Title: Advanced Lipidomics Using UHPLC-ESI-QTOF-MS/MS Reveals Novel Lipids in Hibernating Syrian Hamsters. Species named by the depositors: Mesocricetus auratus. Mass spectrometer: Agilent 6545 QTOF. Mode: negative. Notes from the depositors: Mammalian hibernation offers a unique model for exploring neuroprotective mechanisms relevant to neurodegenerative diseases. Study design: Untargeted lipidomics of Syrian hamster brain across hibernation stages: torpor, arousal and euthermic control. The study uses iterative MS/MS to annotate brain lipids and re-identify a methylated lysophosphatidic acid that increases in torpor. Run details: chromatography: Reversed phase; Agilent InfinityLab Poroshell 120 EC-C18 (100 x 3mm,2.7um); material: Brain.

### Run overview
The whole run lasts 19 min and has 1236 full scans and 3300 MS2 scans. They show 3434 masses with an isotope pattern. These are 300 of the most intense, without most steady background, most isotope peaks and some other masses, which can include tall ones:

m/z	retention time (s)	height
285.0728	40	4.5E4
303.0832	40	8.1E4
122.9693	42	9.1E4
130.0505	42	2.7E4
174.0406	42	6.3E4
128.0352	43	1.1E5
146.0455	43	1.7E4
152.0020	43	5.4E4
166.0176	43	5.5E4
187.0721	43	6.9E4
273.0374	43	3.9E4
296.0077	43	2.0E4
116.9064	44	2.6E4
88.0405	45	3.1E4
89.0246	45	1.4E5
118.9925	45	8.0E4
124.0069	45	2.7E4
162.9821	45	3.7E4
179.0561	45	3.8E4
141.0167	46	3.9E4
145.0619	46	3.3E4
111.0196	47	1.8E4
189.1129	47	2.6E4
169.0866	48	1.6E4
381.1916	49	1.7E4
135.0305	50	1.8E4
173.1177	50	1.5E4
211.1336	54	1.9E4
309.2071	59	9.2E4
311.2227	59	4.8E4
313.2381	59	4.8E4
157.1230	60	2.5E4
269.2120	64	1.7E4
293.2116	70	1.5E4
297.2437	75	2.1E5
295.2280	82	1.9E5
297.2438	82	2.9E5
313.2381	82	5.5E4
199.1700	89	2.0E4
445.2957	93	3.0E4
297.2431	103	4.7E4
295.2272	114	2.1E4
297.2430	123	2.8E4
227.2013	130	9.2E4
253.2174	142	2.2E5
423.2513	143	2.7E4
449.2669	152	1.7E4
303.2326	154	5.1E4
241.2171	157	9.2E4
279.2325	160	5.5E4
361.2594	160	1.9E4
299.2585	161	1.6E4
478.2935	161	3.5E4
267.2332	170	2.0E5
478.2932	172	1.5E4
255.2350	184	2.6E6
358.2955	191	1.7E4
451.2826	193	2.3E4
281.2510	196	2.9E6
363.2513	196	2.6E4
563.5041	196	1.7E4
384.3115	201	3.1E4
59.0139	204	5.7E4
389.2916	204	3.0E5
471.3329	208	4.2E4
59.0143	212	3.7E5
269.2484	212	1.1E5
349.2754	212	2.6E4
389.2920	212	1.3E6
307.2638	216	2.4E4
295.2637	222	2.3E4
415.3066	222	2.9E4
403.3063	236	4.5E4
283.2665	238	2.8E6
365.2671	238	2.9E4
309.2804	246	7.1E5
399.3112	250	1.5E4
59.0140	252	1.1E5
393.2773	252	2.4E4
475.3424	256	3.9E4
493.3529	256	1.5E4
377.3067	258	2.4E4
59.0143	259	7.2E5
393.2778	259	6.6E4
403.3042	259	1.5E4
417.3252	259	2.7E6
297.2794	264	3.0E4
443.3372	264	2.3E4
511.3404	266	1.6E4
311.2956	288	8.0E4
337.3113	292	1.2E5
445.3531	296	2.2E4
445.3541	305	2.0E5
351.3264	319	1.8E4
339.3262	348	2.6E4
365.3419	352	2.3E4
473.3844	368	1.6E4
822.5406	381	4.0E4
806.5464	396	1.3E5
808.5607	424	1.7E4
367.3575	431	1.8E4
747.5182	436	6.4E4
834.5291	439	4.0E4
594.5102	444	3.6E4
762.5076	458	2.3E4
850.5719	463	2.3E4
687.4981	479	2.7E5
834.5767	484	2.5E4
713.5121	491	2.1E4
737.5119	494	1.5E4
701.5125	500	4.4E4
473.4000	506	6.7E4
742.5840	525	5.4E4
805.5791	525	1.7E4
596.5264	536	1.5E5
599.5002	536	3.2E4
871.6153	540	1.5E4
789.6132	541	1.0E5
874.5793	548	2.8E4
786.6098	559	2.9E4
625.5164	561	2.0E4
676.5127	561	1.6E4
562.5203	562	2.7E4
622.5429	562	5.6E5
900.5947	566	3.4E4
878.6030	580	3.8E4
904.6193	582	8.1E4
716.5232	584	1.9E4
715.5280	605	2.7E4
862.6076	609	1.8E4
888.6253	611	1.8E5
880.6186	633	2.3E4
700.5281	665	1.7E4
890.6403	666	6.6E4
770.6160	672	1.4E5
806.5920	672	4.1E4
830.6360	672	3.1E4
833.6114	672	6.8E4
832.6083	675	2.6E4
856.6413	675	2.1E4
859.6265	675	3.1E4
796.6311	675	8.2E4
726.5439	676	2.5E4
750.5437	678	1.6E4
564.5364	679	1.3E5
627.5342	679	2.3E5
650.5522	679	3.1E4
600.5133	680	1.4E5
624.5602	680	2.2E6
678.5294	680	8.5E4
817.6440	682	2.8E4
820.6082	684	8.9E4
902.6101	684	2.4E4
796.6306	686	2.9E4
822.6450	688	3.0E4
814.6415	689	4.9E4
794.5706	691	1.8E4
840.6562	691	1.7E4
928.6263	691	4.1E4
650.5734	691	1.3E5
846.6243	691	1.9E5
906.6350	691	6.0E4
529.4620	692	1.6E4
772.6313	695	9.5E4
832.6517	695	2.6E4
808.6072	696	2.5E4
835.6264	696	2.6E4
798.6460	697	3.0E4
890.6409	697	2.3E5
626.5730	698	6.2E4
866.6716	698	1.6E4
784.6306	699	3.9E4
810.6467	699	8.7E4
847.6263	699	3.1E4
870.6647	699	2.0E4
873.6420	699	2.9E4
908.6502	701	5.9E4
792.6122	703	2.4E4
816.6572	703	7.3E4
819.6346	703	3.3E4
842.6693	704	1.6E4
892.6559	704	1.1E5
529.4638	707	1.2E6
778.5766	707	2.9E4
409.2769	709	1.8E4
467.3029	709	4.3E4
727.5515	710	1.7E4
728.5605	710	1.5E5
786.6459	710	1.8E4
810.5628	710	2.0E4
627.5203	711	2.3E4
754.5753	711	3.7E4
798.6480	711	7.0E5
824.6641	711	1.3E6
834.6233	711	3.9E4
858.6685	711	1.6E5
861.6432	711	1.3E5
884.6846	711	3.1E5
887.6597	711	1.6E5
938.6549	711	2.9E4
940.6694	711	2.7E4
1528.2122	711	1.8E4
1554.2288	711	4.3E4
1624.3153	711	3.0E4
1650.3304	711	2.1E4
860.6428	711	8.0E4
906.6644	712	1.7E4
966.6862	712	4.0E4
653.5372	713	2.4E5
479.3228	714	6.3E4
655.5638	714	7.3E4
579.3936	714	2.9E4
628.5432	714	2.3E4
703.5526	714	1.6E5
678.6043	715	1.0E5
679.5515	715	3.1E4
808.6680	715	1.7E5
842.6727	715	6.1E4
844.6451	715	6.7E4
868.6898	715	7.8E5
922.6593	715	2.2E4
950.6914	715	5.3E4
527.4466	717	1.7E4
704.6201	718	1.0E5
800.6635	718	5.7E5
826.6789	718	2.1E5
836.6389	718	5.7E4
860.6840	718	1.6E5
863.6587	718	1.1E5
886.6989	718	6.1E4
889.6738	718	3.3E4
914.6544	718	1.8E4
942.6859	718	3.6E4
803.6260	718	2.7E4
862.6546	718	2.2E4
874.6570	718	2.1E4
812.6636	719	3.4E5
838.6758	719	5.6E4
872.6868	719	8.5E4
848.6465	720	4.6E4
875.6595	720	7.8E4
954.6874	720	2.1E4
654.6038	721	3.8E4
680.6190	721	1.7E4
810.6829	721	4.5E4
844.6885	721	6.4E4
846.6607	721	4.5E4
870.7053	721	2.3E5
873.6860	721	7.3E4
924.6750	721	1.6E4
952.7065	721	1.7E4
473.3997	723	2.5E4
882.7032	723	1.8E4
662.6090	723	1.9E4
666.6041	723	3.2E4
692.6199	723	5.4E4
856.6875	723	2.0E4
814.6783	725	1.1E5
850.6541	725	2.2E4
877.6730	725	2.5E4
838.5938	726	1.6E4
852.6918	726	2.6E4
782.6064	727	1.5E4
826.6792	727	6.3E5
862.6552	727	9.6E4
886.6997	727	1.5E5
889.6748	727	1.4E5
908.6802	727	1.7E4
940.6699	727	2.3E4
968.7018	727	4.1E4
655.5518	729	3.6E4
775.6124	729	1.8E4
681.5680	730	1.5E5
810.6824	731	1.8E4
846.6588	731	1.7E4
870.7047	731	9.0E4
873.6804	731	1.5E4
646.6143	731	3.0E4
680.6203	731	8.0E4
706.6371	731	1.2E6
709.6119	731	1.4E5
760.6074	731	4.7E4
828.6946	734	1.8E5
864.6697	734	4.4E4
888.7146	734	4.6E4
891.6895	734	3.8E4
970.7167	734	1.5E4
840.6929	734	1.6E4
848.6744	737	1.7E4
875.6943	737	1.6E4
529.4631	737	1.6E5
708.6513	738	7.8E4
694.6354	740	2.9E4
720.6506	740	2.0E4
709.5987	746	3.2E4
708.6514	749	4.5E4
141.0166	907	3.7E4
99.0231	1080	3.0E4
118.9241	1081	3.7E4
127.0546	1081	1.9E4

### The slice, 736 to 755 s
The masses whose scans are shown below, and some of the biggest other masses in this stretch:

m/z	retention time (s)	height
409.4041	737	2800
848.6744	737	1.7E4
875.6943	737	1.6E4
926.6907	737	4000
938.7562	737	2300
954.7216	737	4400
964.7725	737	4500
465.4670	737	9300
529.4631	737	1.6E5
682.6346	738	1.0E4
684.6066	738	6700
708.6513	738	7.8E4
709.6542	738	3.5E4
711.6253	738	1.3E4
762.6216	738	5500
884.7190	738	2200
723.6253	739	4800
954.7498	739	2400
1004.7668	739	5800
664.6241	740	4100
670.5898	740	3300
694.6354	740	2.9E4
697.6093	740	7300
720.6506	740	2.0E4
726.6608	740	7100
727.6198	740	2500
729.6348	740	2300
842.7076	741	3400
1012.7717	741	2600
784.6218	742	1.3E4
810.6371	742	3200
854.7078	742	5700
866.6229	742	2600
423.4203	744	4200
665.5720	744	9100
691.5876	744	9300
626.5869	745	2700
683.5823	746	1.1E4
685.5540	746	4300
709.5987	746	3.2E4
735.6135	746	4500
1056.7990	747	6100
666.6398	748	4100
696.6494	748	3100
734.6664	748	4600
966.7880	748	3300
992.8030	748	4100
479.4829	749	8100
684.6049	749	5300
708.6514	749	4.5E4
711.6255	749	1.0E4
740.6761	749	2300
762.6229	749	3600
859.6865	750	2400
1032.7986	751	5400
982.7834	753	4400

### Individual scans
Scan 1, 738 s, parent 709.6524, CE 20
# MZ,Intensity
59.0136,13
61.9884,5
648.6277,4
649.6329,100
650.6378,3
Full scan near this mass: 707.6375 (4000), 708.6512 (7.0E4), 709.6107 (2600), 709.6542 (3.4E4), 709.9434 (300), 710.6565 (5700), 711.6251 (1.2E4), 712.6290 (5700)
Composition C44H86NO5-; not identified further. What was isolated is the M+1 isotope of that ion.

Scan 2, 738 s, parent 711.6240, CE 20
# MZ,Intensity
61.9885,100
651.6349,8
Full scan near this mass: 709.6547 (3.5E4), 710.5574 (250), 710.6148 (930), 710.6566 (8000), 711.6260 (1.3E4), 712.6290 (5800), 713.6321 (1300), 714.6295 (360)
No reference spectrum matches. Tentative formulas, best first: C42H83N2O6- 0.61.

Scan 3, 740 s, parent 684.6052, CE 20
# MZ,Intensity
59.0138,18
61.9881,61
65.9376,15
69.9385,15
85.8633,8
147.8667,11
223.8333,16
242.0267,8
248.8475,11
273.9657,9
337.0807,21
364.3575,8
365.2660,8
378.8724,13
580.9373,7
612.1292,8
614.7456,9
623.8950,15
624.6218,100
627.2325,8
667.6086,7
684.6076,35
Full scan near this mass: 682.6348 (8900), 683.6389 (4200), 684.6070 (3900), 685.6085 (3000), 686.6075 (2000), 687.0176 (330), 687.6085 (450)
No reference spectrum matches. Tentative formulas, best first: C42H83ClNO3- 0.16. Low-mass fragments fit 59.0138 C2H3O2-.

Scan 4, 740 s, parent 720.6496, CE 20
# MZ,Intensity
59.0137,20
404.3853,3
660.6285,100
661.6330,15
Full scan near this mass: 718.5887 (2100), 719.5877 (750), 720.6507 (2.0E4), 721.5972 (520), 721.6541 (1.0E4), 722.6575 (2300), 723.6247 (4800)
Tentatively the lipid Cer 43:2;O2 (C43H83NO3, [M+CH3COO]-). Estimated probability 0.65.
Fragment ions:
59.0137 C2H3O2-
660.6285 C43H82NO3- (C2H4O2 lost)

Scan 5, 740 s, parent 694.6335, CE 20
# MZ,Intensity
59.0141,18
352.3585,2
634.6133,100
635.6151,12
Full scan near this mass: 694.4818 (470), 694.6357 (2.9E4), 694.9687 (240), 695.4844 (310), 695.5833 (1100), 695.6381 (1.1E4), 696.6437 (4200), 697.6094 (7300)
Composition C43H84NO5-; not identified further. Estimated probability 1.00. Class: Sphingolipids.
Fragment ions:
59.0141 C2H3O2-
634.6133 C41H80NO3- (C2H4O2 lost)

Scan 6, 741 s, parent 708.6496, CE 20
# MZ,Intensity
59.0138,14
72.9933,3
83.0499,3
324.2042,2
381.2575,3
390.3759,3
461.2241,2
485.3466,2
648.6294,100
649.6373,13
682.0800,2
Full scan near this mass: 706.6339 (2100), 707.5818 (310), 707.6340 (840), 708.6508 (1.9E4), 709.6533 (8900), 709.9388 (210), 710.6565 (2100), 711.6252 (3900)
Tentatively the lipid Cer 42:1;O2 (C42H83NO3, [M+CH3COO]-). Estimated probability 0.70.
Fragment ions:
59.0138 C2H3O2-
648.6294 C42H82NO3- (C2H4O2 lost)

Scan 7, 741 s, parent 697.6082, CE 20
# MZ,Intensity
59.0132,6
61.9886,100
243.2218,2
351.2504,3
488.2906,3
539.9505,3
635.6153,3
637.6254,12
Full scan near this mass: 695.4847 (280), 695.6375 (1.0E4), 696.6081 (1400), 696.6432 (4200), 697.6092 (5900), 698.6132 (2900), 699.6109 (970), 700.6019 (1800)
Elutes with scan 5, and the two masses fit one molecule, C41H81NO3, as [M+CH3COO]- there and [M+NO3]- here. From this scan alone: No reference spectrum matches. Tentative formulas, best first: C41H81N2O6- 0.43. Low-mass fragments fit 59.0132 C2H3O2-.

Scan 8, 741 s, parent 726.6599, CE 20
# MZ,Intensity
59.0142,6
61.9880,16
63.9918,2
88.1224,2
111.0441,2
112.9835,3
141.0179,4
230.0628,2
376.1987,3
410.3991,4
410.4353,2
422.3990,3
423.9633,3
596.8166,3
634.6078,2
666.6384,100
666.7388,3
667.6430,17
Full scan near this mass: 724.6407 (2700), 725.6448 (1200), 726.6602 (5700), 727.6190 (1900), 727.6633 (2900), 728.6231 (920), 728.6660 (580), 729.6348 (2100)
Composition C44H88NO6-; not identified further. Another ion of the same compound would help confirm this. Estimated probability 0.96.
Fragment ions:
59.0142 C2H3O2-
410.3991 C26H52NO2-
666.6384 C42H84NO4- (C2H4O2 lost)

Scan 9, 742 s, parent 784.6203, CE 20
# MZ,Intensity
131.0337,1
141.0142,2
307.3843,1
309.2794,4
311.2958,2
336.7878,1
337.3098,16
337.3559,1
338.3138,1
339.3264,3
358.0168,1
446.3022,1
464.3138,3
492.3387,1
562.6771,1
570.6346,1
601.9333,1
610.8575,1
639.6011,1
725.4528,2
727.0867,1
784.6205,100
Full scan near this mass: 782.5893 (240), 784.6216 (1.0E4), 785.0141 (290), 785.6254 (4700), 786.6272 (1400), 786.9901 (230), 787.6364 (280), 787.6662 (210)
Likely formula C45H88NO7P ([M-H]-, ion C45H87NO7P-). Estimated probability 0.90. Class: Glycerophospholipids.
Fragment ions:
309.2794 C20H37O2-
311.2958 C20H39O2-
337.3098 C22H41O2-
339.3264 C22H43O2-
446.3022 C23H45NO5P-
464.3138 C23H47NO6P-
784.6205 C45H87NO7P- (precursor)

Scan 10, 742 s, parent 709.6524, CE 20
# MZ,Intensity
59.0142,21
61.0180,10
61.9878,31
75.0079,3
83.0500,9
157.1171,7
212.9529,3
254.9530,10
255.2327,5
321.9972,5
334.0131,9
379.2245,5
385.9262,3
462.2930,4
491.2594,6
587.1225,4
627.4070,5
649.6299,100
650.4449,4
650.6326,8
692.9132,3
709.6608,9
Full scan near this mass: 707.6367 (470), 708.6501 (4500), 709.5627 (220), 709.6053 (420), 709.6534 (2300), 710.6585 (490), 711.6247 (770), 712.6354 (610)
Composition C44H86NO5-; not identified further. What was isolated is the M+1 isotope of that ion.

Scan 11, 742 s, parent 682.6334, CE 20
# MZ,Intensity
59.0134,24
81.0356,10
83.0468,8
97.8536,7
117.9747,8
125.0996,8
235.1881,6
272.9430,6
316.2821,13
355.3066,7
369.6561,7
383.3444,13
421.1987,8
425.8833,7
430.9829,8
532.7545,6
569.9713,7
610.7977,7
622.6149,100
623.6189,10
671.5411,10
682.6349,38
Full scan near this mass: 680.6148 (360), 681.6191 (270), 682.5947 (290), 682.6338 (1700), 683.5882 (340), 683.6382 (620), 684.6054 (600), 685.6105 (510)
Composition C42H84NO5-; not identified further. Estimated probability 0.99. Class: Sphingolipids.
Fragment ions:
59.0134 C2H3O2-
622.6149 C40H80NO3- (C2H4O2 lost)
682.6349 C42H84NO5- (precursor)

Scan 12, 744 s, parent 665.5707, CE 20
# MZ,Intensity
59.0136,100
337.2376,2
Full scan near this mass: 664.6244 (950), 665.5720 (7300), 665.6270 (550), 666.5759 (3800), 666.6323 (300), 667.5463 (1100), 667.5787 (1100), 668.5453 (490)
Ion formula probably C41H77O6-.
Fragment ions:
59.0136 C2H3O2-

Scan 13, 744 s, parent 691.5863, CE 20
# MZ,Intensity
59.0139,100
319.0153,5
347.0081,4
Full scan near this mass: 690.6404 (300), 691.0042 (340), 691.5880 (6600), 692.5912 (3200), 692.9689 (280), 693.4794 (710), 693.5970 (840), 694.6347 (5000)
Ion formula probably C43H79O6-. Estimated probability 0.73.
Fragment ions:
59.0139 C2H3O2-

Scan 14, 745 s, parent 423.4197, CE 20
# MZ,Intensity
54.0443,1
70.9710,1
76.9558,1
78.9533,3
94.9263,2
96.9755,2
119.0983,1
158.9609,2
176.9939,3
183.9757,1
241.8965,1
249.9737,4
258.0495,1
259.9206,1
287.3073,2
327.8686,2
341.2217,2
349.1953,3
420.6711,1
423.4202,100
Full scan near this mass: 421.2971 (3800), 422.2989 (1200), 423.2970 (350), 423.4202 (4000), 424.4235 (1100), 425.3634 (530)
Ion formula probably C28H55O2-.

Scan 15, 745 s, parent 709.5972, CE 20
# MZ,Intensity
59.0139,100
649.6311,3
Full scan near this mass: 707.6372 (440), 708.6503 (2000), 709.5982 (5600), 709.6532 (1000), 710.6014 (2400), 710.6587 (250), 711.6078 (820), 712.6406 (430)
Ion formula probably C43H81O7-. Estimated probability 0.83.
Fragment ions:
59.0139 C2H3O2-

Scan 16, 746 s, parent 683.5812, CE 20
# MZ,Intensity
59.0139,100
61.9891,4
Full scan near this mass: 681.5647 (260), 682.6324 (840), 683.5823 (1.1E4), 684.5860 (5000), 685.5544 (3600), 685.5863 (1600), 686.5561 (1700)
Ion formula probably C41H79O7-. Another ion of the same compound would help confirm this. Estimated probability 0.62.
Fragment ions:
59.0139 C2H3O2-

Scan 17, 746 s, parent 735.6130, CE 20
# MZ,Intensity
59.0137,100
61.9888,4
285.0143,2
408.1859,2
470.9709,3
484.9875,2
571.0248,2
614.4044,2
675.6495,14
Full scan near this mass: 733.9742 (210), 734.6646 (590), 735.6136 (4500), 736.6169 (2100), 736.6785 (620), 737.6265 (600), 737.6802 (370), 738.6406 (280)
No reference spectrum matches. Tentative formulas, best first: C45H83O7- 0.48. Low-mass fragments fit 59.0137 C2H3O2-.

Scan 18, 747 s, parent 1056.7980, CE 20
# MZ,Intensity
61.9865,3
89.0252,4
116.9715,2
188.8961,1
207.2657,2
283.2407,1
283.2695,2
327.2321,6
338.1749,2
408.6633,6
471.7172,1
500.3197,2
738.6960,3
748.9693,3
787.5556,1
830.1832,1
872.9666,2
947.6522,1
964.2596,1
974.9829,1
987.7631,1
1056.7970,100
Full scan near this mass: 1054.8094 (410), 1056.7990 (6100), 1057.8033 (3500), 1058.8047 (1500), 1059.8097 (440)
Ion formula probably C63H111NO9P-.

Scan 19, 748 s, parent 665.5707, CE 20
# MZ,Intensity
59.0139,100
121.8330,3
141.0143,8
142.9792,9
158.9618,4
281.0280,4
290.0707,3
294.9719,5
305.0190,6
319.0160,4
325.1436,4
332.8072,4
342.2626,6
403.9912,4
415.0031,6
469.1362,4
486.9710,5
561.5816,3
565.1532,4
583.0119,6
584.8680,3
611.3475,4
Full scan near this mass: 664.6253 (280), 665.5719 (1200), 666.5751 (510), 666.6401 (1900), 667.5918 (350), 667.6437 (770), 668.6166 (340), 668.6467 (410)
Ion formula probably C41H77O6-.
Fragment ions:
59.0139 C2H3O2-

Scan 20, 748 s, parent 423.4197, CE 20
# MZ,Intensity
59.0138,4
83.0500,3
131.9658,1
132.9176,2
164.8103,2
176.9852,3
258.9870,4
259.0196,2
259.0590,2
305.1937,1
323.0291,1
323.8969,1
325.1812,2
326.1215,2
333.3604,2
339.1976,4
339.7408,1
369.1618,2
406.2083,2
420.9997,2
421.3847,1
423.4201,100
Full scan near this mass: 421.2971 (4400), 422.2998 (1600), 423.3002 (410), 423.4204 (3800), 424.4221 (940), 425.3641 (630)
Ion formula probably C28H55O2-.

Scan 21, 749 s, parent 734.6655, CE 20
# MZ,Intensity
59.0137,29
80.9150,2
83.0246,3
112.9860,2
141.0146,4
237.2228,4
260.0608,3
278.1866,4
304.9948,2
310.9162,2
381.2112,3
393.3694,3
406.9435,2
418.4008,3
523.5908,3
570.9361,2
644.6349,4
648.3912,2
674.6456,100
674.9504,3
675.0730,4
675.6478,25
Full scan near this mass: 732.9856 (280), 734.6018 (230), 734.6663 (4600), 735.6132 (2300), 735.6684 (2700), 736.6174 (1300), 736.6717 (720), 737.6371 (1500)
Composition C46H88NO5-; not identified further. Estimated probability 0.97.
Fragment ions:
59.0137 C2H3O2-
644.6349 C43H82NO2- (C3H6O3 lost)
674.6456 C44H84NO3- (C2H4O2 lost)

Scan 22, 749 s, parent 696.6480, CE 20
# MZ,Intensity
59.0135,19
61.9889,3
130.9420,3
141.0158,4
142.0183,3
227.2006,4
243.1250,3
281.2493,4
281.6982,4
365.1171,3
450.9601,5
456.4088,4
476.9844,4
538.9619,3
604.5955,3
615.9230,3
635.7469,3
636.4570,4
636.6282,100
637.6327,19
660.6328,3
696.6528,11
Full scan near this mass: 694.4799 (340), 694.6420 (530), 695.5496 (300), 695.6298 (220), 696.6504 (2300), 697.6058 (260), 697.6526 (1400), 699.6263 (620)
Probably Cer 41:0;O2, C41H83NO3, as [M+CH3COO]-. Estimated probability 0.75.
Fragment ions:
59.0135 C2H3O2-
636.6282 C41H82NO3- (C2H4O2 lost)
696.6528 C43H86NO5- (precursor)

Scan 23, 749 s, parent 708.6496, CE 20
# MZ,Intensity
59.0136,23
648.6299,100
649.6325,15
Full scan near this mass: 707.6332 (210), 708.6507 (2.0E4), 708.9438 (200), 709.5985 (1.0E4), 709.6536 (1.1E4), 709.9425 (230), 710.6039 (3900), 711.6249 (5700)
Composition C44H86NO5-; not identified further. Estimated probability 0.99. Class: Sphingolipids.
Fragment ions:
59.0136 C2H3O2-
648.6299 C42H82NO3- (C2H4O2 lost)

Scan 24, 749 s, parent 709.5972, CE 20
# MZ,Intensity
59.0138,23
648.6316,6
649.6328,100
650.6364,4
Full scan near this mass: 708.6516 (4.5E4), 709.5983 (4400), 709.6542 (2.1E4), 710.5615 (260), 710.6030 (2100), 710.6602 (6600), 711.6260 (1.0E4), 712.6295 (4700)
Ion formula probably C43H81O7-. This scan alone may not settle the call. Some main peaks are unassigned, so the spectrum may be mixed. The spectrum may be mixed.

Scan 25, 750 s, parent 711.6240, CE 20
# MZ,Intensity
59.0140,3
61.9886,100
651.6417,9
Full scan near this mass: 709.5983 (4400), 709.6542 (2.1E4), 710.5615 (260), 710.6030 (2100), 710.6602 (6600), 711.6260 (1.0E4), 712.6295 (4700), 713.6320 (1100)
Appears at about the same time as scan 23, and together they fit one molecule, C42H83NO3, as [M+CH3COO]- there and [M+NO3]- here. Going by this scan only: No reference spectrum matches. Tentative formulas, best first: C42H83N2O6- 0.79.

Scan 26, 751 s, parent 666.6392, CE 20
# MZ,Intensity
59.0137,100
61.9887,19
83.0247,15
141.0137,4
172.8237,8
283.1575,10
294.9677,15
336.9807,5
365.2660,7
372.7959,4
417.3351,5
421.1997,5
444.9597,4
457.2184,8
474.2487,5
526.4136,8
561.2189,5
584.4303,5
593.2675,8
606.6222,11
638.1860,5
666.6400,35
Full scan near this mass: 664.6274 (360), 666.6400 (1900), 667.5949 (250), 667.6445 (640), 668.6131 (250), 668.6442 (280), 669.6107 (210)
Ion formula probably C42H84NO4-. Estimated probability 0.80.
Fragment ions:
59.0137 C2H3O2-
666.6400 C42H84NO4- (precursor)

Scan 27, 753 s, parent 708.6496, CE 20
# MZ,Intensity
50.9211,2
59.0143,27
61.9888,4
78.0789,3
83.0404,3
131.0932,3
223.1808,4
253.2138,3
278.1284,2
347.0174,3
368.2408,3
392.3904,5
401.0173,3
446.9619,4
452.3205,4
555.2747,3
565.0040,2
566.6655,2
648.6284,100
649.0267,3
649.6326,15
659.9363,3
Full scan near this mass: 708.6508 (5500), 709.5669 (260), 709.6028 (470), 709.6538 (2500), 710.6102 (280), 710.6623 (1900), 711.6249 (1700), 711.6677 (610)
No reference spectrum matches. Tentative formulas, best first: C44H86NO5- 0.85. If right, neutral C42H83NO3, [M+CH3COO]-. If C44H86NO5-: assigned product ions: 648.6284 C42H82NO3-, 392.3904 C26H50NO-, 59.0143 C2H3O2-. Mass differences fit C2H4O2 to 648.6284.

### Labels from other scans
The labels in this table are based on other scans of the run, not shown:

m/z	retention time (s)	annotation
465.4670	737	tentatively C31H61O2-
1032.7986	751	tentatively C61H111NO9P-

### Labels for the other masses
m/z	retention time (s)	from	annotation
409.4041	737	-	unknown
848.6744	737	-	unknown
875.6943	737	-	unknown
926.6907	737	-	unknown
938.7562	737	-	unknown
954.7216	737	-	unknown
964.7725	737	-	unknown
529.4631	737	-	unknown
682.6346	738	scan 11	C42H84NO5-
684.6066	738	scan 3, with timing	probably [M+Cl]- of the molecule that gives 708.6513 (tentatively Cer 42:1;O2)
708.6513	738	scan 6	tentatively Cer 42:1;O2, C42H83NO3 [M+CH3COO]-
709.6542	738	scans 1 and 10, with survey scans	probably an isotope peak of 708.6513
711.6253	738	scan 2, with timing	probably [M+NO3]- of the molecule that gives 708.6513 (tentatively Cer 42:1;O2)
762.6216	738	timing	probably [M+CF3COO]- of the molecule that gives 708.6513 (tentatively Cer 42:1;O2)
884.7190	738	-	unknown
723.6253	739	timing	probably [M+NO3]- of the molecule that gives 720.6506 (tentatively Cer 43:2;O2)
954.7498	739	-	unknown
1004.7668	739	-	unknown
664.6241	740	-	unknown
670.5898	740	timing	probably [M+Cl]- of the molecule that gives 694.6354 (C41H81NO3)
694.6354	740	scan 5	C43H84NO5-, which with 670.5898 and 697.6093 fits [M+CH3COO]- of C41H81NO3
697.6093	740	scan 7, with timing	probably [M+NO3]- of the molecule that gives 694.6354 (C41H81NO3)
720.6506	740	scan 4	tentatively Cer 43:2;O2, C43H83NO3 [M+CH3COO]-
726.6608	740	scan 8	probably C44H88NO6-
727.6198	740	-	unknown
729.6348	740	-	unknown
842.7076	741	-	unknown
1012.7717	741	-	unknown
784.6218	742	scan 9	probably C45H88NO7P [M-H]-
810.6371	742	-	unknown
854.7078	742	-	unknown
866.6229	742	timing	probably [M-H+CH3COONa]- of the molecule that gives 784.6218 (C45H88NO7P)
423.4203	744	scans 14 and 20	tentatively C28H55O2-
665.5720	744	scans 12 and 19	tentatively C41H77O6-
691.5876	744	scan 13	tentatively C43H79O6-
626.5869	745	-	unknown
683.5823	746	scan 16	tentatively C41H79O7-
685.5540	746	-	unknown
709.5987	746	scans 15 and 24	tentatively C43H81O7-
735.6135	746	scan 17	unknown
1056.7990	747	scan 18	tentatively C63H111NO9P-
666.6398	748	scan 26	tentatively C42H84NO4-
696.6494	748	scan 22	likely Cer 41:0;O2, C41H83NO3 [M+CH3COO]-
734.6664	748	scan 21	C46H88NO5-
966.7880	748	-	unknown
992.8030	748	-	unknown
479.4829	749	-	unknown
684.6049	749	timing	probably [M+Cl]- of the molecule that gives 708.6514 (C42H83NO3)
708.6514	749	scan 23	C44H86NO5-, which with 684.6049, 711.6255 and 762.6229 fits [M+CH3COO]- of C42H83NO3
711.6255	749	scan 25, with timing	probably [M+NO3]- of the molecule that gives 708.6514 (C42H83NO3)
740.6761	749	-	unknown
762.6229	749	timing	probably [M+CF3COO]- of the molecule that gives 708.6514 (C42H83NO3)
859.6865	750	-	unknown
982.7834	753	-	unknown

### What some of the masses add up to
- At 738 s, 4 masses probably come from one molecule, tentatively Cer 42:1;O2 (C42H83NO3): 708.6513 [M+CH3COO]-, 684.6066 [M+Cl]-, 711.6253 [M+NO3]- and 762.6216 [M+CF3COO]-.
- At 740 s, 2 masses probably come from one molecule, tentatively Cer 43:2;O2 (C43H83NO3): 720.6506 [M+CH3COO]- and 723.6253 [M+NO3]-.
- At 740 s, 3 masses probably come from one molecule, C41H81NO3: 694.6354 [M+CH3COO]-, 670.5898 [M+Cl]- and 697.6093 [M+NO3]-.
- At 742 s, 2 masses probably come from one molecule, C45H88NO7P: 784.6218 [M-H]- and 866.6229 [M-H+CH3COONa]-.
- At 749 s, 4 masses probably come from one molecule, C42H83NO3: 708.6514 [M+CH3COO]-, 684.6049 [M+Cl]-, 711.6255 [M+NO3]- and 762.6229 [M+CF3COO]-.